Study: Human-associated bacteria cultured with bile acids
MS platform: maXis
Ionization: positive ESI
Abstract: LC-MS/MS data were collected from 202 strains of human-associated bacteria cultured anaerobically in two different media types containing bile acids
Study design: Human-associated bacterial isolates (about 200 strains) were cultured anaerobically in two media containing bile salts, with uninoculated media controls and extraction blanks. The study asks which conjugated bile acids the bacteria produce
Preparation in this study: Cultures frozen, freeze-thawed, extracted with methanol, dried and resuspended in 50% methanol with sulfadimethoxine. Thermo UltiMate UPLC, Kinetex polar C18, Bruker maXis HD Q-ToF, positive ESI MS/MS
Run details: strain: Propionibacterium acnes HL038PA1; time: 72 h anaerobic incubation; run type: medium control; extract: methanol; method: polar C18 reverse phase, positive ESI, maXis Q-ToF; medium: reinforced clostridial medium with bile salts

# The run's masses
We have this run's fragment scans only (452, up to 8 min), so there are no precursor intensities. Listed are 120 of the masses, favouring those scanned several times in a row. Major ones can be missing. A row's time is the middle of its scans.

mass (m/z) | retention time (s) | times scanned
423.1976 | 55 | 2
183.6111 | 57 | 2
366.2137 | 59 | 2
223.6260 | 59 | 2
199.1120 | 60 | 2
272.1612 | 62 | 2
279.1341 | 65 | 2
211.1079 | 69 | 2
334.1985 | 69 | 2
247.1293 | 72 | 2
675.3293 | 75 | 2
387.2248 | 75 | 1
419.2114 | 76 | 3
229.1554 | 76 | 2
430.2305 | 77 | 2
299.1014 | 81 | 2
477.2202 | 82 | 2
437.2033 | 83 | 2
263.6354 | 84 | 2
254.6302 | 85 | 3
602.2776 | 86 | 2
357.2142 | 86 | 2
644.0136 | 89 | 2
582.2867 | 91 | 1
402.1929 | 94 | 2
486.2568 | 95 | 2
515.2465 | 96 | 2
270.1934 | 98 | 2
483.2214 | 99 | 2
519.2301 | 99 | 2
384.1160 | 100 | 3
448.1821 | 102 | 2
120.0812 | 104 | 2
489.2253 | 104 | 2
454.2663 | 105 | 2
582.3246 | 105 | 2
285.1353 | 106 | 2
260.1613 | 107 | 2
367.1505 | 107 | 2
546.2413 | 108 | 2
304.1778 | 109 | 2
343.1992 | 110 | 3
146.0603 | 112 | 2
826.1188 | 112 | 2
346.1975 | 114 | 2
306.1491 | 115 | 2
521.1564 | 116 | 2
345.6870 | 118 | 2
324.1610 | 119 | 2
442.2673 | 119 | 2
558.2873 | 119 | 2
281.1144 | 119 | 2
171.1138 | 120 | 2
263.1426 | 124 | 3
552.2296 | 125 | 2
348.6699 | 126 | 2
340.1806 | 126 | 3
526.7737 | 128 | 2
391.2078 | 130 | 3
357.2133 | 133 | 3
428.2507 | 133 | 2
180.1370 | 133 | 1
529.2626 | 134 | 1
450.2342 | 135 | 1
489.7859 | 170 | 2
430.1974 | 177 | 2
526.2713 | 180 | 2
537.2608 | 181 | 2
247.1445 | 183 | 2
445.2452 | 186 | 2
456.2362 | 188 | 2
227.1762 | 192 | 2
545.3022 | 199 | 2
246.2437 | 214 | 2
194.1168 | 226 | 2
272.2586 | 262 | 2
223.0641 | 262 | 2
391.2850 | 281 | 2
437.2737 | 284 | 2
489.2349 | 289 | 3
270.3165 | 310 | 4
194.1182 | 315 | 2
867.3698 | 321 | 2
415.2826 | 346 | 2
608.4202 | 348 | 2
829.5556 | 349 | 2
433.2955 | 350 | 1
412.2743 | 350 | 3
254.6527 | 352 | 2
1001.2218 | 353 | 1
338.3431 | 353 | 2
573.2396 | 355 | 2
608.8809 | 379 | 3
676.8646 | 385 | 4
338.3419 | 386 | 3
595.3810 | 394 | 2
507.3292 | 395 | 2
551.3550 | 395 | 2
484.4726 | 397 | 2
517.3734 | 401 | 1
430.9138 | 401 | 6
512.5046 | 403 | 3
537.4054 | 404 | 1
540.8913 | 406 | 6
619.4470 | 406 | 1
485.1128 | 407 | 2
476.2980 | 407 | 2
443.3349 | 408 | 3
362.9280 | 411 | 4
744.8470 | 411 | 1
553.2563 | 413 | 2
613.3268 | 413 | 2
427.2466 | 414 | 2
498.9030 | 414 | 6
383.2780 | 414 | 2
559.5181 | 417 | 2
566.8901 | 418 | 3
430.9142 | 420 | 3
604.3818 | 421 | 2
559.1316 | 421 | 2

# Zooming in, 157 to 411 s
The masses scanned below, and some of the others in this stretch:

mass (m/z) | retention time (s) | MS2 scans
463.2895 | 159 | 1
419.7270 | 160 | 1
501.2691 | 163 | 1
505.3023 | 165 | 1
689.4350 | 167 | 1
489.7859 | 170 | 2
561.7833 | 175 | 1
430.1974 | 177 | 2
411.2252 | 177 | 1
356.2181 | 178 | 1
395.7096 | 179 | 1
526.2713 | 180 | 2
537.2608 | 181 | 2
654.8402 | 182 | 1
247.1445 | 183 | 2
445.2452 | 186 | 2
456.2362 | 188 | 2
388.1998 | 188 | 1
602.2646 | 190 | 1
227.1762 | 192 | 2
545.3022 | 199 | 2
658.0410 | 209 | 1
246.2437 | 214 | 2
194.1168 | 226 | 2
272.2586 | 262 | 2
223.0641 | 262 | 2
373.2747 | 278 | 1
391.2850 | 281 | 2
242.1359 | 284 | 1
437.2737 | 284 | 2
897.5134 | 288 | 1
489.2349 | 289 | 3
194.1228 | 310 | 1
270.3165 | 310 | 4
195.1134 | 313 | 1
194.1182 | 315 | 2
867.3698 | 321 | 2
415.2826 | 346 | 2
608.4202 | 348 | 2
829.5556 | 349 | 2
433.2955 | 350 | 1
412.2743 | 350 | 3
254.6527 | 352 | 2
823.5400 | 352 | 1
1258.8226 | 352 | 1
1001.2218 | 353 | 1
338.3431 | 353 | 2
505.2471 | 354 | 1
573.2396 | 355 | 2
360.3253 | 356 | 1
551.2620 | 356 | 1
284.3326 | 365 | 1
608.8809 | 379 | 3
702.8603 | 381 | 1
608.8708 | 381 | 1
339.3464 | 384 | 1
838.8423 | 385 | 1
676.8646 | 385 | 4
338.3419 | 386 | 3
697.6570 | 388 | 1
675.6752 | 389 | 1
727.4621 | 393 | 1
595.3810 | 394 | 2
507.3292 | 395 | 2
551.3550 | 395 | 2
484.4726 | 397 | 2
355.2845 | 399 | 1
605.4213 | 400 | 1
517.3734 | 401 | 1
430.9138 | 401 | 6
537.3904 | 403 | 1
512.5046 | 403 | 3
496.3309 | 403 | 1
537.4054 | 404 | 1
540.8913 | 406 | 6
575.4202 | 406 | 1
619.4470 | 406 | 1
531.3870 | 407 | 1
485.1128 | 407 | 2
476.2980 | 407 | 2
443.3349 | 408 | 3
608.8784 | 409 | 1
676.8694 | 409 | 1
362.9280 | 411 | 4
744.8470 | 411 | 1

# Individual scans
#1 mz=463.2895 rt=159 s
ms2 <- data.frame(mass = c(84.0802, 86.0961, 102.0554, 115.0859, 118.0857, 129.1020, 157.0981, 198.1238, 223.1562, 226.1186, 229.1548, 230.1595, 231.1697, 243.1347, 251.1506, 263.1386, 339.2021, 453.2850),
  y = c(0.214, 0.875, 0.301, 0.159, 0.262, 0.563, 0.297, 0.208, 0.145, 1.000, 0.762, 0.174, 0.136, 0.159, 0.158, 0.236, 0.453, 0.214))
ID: Fragments with one fitting formula: 118.0857 C5H12NO2+, 115.0859 C5H11N2O+, 102.0554 C4H8NO2+, 86.0961 C5H12N+, 84.0802 C5H10N+. Often a marker: 86.0961 (leucine or isoleucine immonium), 84.0802 (lysine or pipecolate immonium); isomers are possible.

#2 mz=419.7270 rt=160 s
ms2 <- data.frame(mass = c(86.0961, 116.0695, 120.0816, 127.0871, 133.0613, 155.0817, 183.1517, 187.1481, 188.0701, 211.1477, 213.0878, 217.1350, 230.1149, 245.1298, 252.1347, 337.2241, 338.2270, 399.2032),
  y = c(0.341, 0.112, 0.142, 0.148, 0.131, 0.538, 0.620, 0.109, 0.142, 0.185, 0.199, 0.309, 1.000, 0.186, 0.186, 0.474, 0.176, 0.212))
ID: Fragments with one fitting formula: 127.0871 C6H11N2O+, 120.0816 C8H10N+, 86.0961 C5H12N+. Often a marker: 86.0961 (leucine or isoleucine immonium); isomers are possible.

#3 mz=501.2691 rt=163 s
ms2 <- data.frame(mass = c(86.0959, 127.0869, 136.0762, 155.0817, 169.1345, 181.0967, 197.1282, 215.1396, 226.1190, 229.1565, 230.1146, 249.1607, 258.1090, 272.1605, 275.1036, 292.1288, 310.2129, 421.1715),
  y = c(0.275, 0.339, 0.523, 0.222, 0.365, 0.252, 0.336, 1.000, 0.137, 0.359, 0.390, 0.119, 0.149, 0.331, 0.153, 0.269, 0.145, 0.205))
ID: Fragments with one fitting formula: 169.1345 C9H17N2O+, 136.0762 C8H10NO+, 127.0869 C6H11N2O+, 86.0959 C5H12N+. Often a marker: 136.0762 (tyrosine immonium), 86.0959 (leucine or isoleucine immonium); isomers are possible.

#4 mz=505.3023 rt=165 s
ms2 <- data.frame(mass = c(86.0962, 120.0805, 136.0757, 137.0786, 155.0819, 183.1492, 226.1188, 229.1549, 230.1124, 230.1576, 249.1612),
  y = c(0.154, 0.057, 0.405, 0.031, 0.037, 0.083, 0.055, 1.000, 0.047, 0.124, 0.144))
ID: [M+H]+ of C26H40N4O6; a weak lead is CCC(C)C(NC(=O)C1CCCN1C(=O)C(NC(=O)C(N)Cc1ccc(O)cc1)C(C)CC)C(=O)O or something close to it. Estimated probability 0.53.
Peak formulas, by exact mass:
m/z 86.0962 C5H12N+
m/z 120.0805 C8H10N+
m/z 136.0757 C8H10NO+
m/z 183.1492 C10H19N2O+
m/z 226.1188 C10H16N3O3+
m/z 229.1549 C11H21N2O3+
m/z 230.1124 C9H16N3O4+
m/z 249.1612 C14H21N2O2+
Chance of each structure for C26H40N4O6 [M+H]+:
CCC(C)C(NC(=O)C1CCCN1C(=O)C(NC(=O)C(N)Cc1ccc(O)cc1)C(C)CC)C(=O)O 0.38
CCC(C)C(NC(=O)C1CCCN1C(=O)C(CC(C)C)NC(=O)C(N)Cc1ccc(O)cc1)C(=O)O (in silico) 0.03
CCC(C)C(NC(=O)C(N)Cc1ccc(O)cc1)C(=O)N1CCCC1C(=O)NC(CC(C)C)C(=O)O (in silico) 0.03
something else 0.56

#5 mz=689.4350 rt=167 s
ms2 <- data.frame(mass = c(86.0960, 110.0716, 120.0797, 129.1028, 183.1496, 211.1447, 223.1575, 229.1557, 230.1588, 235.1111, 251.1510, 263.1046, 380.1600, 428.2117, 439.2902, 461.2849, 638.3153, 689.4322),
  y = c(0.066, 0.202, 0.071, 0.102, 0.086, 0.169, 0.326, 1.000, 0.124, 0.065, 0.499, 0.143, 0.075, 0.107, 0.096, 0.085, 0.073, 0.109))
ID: Likely formula C34H56N8O7 ([M+H]+, ion C34H57N8O7+). Estimated probability 0.92.
Peak formulas, by exact mass:
m/z 86.0960 C5H12N+
m/z 110.0716 C5H8N3+
m/z 183.1496 C10H19N2O+
m/z 211.1447 C11H19N2O2+
m/z 223.1575 C13H21NO2+•
m/z 229.1557 C11H21N2O3+
m/z 235.1111 C17H15O+
m/z 251.1510 C12H19N4O2+
m/z 428.2117 C16H28N8O6+•
m/z 689.4322 C34H57N8O7+ (precursor)
Chance of each structure for C34H56N8O7 [M+H]+:
CC(C)CC(NC(=O)C1CCCN1C(=O)C(CC(C)C)NC(=O)C1CCCN1C(=O)C(CC(C)C)NC(=O)C(N)Cc1cnc[nH]1)C(=O)O 0.28
something else 0.72

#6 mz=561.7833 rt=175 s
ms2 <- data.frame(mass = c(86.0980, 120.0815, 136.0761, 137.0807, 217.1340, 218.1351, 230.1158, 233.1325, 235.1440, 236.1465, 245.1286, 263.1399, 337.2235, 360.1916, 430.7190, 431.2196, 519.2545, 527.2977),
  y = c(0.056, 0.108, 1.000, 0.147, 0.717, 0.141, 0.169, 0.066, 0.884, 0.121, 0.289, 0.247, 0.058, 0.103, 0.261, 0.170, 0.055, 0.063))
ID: Fragments with one fitting formula: 136.0761 C8H10NO+, 120.0815 C8H10N+. Often a marker: 136.0761 (tyrosine immonium); isomers are possible.

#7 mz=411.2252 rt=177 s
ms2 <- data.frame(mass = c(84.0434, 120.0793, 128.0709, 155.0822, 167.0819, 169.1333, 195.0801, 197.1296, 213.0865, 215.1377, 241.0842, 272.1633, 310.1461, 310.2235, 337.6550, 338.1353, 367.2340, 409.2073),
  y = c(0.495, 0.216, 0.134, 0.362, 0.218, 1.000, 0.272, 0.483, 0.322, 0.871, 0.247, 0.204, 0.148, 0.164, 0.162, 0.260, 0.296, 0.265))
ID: Ion formula probably C19H31N4O6+. This scan alone may not settle the call. Estimated probability 0.78.
Peak formulas, by exact mass:
m/z 128.0709 C6H10NO2+
m/z 155.0822 C7H11N2O2+
m/z 167.0819 C8H11N2O2+
m/z 169.1333 C9H17N2O+
m/z 195.0801 C14H11O+
m/z 197.1296 C10H17N2O2+
m/z 213.0865 C9H13N2O4+ (loss of C10H18N2O2)
m/z 338.1353 C15H20N3O6+ (loss of C4H11N)
m/z 367.2340 C18H31N4O4+ (loss of CO2)

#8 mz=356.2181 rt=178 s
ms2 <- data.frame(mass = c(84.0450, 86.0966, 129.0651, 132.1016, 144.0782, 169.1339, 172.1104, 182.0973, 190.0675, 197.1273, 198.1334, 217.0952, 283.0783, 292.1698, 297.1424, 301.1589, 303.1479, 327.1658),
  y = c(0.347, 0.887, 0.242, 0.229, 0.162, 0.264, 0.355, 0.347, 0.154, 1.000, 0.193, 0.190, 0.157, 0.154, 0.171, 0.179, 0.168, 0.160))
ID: Likely formula C17H29N3O5 ([M+H]+, ion C17H30N3O5+). Estimated probability 0.78.
Peak formulas, by exact mass:
m/z 84.0450 C4H6NO+
m/z 86.0966 C5H12N+
m/z 129.0651 C5H9N2O2+
m/z 132.1016 C6H14NO2+
m/z 169.1339 C9H17N2O+ (loss of C8H13NO4)
m/z 182.0973 C13H12N+

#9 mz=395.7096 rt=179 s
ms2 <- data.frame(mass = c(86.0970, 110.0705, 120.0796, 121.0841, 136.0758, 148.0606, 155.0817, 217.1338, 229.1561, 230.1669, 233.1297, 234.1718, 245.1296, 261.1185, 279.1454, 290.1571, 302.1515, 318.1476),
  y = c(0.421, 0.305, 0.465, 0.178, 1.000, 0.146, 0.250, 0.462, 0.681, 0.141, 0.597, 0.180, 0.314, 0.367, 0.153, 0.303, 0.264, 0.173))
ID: Fragments with one fitting formula: 110.0705 C5H8N3+, 86.0970 C5H12N+. Often a marker: 110.0705 (histidine immonium), 86.0970 (leucine or isoleucine immonium); isomers are possible.

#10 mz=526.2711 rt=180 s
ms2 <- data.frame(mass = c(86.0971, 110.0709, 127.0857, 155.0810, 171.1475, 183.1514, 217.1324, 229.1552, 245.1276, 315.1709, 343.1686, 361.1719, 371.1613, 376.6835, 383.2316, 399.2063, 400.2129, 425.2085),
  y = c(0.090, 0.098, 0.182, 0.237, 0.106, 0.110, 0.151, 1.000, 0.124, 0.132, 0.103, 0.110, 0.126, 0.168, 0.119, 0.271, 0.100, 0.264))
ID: Fragments with one fitting formula: 110.0709 C5H8N3+, 86.0971 C5H12N+.

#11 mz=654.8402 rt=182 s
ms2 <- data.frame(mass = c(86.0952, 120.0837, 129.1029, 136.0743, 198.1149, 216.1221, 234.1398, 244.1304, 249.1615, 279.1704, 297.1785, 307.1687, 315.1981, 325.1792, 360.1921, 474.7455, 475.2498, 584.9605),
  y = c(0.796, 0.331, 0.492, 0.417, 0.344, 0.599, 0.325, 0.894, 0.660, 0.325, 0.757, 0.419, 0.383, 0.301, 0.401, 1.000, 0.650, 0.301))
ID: Not annotated.

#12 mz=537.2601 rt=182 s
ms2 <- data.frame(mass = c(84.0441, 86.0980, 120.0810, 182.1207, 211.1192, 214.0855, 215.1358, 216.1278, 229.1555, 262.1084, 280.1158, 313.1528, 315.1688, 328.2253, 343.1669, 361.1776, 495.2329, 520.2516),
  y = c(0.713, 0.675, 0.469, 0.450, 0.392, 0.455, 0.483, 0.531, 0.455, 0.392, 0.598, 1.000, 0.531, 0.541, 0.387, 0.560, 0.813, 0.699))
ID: Fragments with one fitting formula: 120.0810 C8H10N+, 84.0441 C4H6NO+. Often a marker: 120.0810 (phenylalanine immonium), 84.0441 (glutamate or glutamine fragment); isomers are possible.

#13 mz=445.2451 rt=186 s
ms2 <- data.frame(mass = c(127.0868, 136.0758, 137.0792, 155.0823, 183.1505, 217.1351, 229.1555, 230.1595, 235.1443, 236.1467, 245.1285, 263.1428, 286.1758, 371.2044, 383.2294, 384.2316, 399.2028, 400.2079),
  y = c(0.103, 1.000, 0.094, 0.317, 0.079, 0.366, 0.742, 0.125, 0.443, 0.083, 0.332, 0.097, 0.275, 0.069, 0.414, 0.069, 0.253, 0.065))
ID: Mass differences fit C2H6O to 399.2028.

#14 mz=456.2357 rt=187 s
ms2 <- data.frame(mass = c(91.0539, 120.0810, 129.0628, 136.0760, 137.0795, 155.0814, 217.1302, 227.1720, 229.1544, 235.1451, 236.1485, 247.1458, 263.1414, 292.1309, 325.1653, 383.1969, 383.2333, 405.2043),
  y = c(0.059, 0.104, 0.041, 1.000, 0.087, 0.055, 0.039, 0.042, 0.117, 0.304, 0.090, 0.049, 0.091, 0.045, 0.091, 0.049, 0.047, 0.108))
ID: Fragments with one fitting formula: 136.0760 C8H10NO+, 120.0810 C8H10N+, 91.0539 C7H7+. Often a marker: 136.0760 (tyrosine immonium); isomers are possible.

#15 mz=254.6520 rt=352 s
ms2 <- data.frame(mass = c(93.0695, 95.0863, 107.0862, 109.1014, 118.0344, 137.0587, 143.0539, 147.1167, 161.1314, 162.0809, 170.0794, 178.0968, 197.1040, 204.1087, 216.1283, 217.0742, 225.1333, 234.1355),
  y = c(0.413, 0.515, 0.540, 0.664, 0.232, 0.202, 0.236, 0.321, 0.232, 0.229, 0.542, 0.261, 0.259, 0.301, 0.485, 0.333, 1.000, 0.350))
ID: No annotation.

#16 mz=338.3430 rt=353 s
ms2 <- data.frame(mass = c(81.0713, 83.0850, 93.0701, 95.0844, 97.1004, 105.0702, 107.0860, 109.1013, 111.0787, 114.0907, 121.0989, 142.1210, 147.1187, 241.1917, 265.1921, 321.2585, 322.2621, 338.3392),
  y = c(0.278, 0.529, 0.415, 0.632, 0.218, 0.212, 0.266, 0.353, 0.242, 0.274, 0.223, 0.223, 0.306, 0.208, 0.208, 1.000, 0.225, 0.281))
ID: Ion formula probably C22H44NO+. Some main peaks are unassigned, so the spectrum may be mixed.

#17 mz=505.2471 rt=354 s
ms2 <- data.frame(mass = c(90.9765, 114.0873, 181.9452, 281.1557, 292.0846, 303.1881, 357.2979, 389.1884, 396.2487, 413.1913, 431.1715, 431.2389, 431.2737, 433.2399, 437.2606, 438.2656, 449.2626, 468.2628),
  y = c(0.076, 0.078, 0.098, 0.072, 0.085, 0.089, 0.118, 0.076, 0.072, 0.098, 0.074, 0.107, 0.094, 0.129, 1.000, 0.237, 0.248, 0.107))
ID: [M+H]+ of C25H36N4O5S; best candidate, uncertain: Velusetrag, CC(C)n1c(=O)c(C(=O)NC2CC3CCC(C2)N3CC(O)CN(C)S(C)(=O)=O)cc2ccccc21. This scan alone may not settle the call. Estimated probability 0.68.
Peak formulas, by exact mass:
m/z 303.1881 C18H27N2S+
m/z 413.1913 C23H29N2O3S+ (loss of C2H8N2O2)
m/z 431.2389 C24H35N2O3S+ (loss of CH2N2O2)
Chance of each structure for C25H36N4O5S [M+H]+:
Velusetrag, CC(C)n1c(=O)c(C(=O)NC2CC3CCC(C2)N3CC(O)CN(C)S(C)(=O)=O)cc2ccccc21 0.68
something else 0.32

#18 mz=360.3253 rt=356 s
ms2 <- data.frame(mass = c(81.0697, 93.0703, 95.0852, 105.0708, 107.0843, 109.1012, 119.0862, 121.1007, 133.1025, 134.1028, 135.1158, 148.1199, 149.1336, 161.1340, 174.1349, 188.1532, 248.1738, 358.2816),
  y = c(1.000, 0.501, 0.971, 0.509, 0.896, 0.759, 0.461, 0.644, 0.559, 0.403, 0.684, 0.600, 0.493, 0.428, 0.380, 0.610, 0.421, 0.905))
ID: Ion formula probably C24H42NO+. This scan alone may not settle the call.

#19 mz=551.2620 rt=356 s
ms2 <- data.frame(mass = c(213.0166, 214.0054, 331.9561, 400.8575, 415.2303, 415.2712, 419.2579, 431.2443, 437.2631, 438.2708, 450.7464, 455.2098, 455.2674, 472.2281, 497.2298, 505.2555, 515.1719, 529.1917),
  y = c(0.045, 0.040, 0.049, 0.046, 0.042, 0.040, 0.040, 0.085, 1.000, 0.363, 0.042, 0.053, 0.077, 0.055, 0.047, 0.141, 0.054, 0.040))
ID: Ion formula probably C30H40NaO8+. This scan alone may not settle the call.

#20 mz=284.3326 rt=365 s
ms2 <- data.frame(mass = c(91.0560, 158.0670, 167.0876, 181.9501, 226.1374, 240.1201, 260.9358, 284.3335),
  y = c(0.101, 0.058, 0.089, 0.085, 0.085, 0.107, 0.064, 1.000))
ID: Ion formula probably C19H42N+. This scan alone may not settle the call.

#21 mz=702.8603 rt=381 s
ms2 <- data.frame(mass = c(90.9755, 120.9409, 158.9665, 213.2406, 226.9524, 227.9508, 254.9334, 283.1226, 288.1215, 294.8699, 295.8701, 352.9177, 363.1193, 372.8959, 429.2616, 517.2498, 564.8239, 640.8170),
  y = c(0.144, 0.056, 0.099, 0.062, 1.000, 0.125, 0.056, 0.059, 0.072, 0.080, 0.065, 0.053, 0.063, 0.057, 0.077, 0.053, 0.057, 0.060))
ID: Likely salt cluster ion. This scan alone may not settle the call. Estimated probability 0.75.

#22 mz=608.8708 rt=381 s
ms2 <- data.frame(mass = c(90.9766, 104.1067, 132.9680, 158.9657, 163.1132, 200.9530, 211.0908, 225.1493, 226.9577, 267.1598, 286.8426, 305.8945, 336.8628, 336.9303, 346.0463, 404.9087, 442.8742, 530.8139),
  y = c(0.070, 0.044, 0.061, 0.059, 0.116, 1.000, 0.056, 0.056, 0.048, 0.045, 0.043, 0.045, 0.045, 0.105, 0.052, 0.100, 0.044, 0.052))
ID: Likely inorganic or metal-containing ion. Estimated probability 0.65.

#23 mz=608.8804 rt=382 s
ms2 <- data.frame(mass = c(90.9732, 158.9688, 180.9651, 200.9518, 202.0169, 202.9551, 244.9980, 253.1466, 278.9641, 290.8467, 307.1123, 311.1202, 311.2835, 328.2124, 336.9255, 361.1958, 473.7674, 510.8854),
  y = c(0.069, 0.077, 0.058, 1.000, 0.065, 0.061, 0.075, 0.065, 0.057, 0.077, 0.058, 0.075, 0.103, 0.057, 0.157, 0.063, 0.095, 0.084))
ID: Likely inorganic or metal-containing ion. This scan alone may not settle the call. Estimated probability 0.75.

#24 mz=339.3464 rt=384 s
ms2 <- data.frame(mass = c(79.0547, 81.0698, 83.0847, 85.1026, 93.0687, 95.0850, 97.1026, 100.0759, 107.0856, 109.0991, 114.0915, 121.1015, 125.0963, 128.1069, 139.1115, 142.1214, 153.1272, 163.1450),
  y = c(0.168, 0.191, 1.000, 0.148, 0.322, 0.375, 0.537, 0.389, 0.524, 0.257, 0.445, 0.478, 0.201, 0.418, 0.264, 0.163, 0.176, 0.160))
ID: Probably FA 22:1 amide, C22H43NO, as [M+H]+. The selected precursor is its M+1 isotope peak. Estimated probability 0.84.

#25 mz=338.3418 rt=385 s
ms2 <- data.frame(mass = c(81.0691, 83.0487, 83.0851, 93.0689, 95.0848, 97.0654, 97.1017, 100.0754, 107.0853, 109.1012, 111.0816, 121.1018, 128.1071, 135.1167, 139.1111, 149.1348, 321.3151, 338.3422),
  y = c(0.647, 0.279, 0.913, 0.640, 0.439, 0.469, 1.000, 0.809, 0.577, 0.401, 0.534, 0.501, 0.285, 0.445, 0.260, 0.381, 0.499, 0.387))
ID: Likely formula C22H43NO ([M+H]+, ion C22H44NO+). Estimated probability 0.95. Class: Fatty Acyls.
Peak formulas, by exact mass:
m/z 81.0691 C6H9+
m/z 83.0487 C5H7O+
m/z 83.0851 C6H11+
m/z 95.0848 C7H11+
m/z 97.0654 C6H9O+
m/z 97.1017 C7H13+
m/z 100.0754 C5H10NO+
m/z 107.0853 C8H11+
m/z 109.1012 C8H13+
m/z 121.1018 C9H13+
m/z 128.1071 C7H14NO+
m/z 135.1167 C10H15+
m/z 139.1111 C9H15O+ (loss of C13H29N)
m/z 321.3151 C22H41O+ (loss of NH3)
m/z 338.3422 C22H44NO+ (precursor)

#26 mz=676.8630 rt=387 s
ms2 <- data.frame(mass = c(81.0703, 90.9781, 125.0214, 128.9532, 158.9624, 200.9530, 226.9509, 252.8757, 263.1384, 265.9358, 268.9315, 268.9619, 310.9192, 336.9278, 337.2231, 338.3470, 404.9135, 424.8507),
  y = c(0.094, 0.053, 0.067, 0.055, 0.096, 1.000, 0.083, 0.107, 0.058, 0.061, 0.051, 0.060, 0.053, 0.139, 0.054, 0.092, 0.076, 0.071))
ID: Likely inorganic or metal-containing ion. Estimated probability 0.65.

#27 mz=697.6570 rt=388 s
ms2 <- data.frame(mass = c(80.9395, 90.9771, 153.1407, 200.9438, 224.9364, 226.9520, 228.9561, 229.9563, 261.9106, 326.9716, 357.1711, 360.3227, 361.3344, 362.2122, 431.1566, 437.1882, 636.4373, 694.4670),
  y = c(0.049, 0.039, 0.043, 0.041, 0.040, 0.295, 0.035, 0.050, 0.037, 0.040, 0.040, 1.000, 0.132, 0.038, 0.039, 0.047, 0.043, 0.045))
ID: Comes out with scan 25, and the two masses fit one molecule, C22H43NO, as [M+H]+ there and [2M+Na]+ here. So this ion is probably C44H86N2NaO2+.
Peak formulas, by exact mass:
m/z 360.3227 C22H43NNaO+
m/z 361.3344 C24H43NO+•

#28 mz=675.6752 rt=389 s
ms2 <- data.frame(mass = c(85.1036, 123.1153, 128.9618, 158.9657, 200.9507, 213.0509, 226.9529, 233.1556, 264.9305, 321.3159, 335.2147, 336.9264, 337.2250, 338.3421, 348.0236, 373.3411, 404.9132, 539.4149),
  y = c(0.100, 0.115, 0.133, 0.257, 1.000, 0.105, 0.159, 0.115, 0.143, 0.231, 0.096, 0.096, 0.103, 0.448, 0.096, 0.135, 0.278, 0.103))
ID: Comes out with scan 25, and the two masses fit one molecule, C22H43NO, as [M+H]+ there and [2M+H]+ here. That would make the ion C44H87N2O2+.

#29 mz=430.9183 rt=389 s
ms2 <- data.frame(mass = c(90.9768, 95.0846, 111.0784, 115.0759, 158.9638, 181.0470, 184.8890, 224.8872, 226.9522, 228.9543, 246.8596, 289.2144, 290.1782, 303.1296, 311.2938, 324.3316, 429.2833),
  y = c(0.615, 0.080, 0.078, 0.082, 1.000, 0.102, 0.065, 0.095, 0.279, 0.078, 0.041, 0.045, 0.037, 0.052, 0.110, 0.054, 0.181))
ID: Probably not a sample metabolite as such: salt cluster ion, C6H6O12Na7+. Estimated probability 0.84.

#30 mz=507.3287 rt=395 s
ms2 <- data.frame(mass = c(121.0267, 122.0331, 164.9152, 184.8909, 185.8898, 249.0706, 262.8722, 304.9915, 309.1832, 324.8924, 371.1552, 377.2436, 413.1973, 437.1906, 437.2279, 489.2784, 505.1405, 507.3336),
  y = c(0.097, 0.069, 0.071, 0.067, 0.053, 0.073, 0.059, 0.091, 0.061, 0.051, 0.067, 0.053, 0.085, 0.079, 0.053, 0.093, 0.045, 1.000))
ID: Ion formula probably C29H47O7+. This scan alone may not settle the call.

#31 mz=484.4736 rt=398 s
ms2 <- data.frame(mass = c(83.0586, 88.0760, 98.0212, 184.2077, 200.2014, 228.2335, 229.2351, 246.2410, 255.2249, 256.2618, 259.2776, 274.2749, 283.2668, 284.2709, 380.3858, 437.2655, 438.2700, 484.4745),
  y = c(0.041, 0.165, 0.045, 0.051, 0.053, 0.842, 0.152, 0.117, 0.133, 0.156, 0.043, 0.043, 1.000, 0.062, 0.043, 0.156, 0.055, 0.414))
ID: Composition C30H62NO3+; not identified further. This scan alone may not settle the call.

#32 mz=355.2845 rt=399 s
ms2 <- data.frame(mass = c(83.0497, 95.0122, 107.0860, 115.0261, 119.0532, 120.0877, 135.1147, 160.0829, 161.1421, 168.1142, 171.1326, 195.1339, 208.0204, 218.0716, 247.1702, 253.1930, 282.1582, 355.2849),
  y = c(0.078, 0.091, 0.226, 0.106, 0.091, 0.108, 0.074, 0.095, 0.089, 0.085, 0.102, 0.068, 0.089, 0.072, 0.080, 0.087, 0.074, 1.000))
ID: Ion formula probably C21H39O4+.

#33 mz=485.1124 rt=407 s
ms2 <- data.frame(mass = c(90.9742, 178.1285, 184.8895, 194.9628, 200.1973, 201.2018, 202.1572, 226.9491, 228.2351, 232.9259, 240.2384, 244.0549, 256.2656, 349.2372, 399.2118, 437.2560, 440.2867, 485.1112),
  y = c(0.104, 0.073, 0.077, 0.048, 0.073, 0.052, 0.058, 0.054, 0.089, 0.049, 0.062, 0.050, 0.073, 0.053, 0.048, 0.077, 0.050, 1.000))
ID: Composition C23H21F3N2NaO3S+; not identified further. Another ion of the same compound would help confirm this.

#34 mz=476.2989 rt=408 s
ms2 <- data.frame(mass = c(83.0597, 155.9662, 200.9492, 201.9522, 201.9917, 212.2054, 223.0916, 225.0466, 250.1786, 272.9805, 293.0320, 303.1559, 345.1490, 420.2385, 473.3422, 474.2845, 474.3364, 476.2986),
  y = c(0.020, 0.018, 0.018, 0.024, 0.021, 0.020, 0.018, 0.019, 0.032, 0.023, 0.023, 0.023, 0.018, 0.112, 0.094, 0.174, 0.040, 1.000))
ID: Ion formula probably C25H43NNaO6+. This scan alone may not settle the call.

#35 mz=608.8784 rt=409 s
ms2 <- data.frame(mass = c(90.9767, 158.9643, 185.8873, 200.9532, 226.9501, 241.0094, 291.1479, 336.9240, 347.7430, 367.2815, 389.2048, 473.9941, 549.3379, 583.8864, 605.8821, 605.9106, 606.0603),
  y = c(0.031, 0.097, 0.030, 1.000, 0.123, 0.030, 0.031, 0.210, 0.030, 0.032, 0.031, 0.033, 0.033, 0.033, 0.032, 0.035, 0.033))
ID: Likely inorganic or metal-containing ion. Estimated probability 0.80.

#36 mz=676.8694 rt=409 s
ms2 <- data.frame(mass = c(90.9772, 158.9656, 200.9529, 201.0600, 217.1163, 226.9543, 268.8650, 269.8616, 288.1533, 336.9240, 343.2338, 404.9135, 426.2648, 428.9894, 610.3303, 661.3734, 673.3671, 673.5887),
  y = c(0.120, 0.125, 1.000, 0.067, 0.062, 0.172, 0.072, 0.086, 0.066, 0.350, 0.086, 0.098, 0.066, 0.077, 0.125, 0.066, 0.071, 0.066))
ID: Likely inorganic or metal-containing ion. This scan alone may not settle the call. Estimated probability 0.74.

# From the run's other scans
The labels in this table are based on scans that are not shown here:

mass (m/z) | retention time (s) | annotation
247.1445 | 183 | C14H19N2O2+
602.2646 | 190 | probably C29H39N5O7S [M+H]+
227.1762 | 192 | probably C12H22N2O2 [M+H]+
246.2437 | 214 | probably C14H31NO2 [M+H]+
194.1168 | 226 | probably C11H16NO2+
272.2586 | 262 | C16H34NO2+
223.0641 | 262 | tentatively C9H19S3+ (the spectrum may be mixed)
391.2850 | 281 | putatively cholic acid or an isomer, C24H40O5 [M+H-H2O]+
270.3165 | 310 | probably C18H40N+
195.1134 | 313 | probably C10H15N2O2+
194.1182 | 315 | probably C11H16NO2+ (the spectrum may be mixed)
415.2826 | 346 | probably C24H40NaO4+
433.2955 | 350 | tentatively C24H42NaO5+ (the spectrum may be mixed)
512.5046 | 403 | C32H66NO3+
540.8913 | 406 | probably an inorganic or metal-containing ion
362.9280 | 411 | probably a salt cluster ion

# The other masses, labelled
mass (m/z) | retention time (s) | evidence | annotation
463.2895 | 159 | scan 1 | unlabelled
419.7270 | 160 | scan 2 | unlabelled
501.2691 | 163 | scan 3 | unlabelled
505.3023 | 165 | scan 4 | tentatively CCC(C)C(NC(=O)C1CCCN1C(=O)C(NC(=O)C(N)Cc1ccc(O)cc1)C(C)CC)C(=O)O or an isomer, C26H40N4O6 [M+H]+
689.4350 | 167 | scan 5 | probably C34H56N8O7 [M+H]+
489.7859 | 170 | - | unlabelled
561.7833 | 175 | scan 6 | unlabelled
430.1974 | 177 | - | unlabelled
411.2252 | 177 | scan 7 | tentatively C19H31N4O6+
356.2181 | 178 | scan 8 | probably C17H29N3O5 [M+H]+
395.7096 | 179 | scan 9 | unlabelled
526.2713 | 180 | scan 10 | unlabelled
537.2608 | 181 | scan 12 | unlabelled
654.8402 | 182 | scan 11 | unlabelled
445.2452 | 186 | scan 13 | unlabelled
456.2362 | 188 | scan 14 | unlabelled
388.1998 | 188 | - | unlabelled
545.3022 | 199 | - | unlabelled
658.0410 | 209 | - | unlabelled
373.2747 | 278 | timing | probably [M+H-2H2O]+ of the molecule that gives 391.2850 (putatively cholic acid or an isomer)
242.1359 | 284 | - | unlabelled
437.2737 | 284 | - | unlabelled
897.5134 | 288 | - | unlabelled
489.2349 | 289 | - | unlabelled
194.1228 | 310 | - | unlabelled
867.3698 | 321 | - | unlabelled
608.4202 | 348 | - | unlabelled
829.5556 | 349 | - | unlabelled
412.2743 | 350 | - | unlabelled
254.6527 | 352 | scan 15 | unlabelled
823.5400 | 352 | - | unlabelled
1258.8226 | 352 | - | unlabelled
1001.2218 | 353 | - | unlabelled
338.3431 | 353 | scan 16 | tentatively C22H44NO+ (the spectrum may be mixed)
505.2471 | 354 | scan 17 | tentatively Velusetrag, C25H36N4O5S [M+H]+
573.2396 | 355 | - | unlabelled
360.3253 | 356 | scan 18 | tentatively C24H42NO+
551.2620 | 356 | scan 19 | tentatively C30H40NaO8+
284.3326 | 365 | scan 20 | tentatively C19H42N+
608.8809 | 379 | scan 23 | probably an inorganic or metal-containing ion
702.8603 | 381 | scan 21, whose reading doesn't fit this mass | unlabelled
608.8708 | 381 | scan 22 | probably an inorganic or metal-containing ion
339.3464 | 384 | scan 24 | perhaps an isotope peak of C22H44NO+
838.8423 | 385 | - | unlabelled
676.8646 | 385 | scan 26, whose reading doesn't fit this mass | unlabelled
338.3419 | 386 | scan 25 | probably C22H43NO [M+H]+
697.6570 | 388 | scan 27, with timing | probably [2M+Na]+ of the molecule that gives 338.3419 (C22H43NO)
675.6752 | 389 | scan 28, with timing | probably [2M+H]+ of the molecule that gives 338.3419 (C22H43NO)
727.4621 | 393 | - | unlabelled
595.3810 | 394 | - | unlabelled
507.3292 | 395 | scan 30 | tentatively C29H47O7+
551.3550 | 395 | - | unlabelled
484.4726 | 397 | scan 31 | probably C30H62NO3+
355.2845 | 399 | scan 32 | tentatively C21H39O4+, in a PEG-type series, so probably a contaminant
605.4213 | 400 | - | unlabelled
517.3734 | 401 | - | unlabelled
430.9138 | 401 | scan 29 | probably a salt cluster ion
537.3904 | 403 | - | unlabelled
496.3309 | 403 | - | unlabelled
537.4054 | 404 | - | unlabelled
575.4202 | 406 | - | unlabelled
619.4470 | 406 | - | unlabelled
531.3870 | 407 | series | likely an ethoxylated polymer, in a series with steps of C2H4O
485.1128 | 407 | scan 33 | probably C23H21F3N2NaO3S+
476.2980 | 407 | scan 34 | tentatively C25H43NNaO6+
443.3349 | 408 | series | likely an ethoxylated polymer, in a series with steps of C2H4O
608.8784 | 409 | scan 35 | probably an inorganic or metal-containing ion
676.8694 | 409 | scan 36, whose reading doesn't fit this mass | unlabelled
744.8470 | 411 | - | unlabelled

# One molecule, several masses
- At 281 s, 2 masses probably come from one molecule, putatively cholic acid or an isomer (C24H40O5): 391.2850 [M+H-H2O]+ and 373.2747 [M+H-2H2O]+.
- At 386 s, 3 masses probably come from one molecule, C22H43NO: 338.3419 [M+H]+, 675.6752 [2M+H]+ and 697.6570 [2M+Na]+.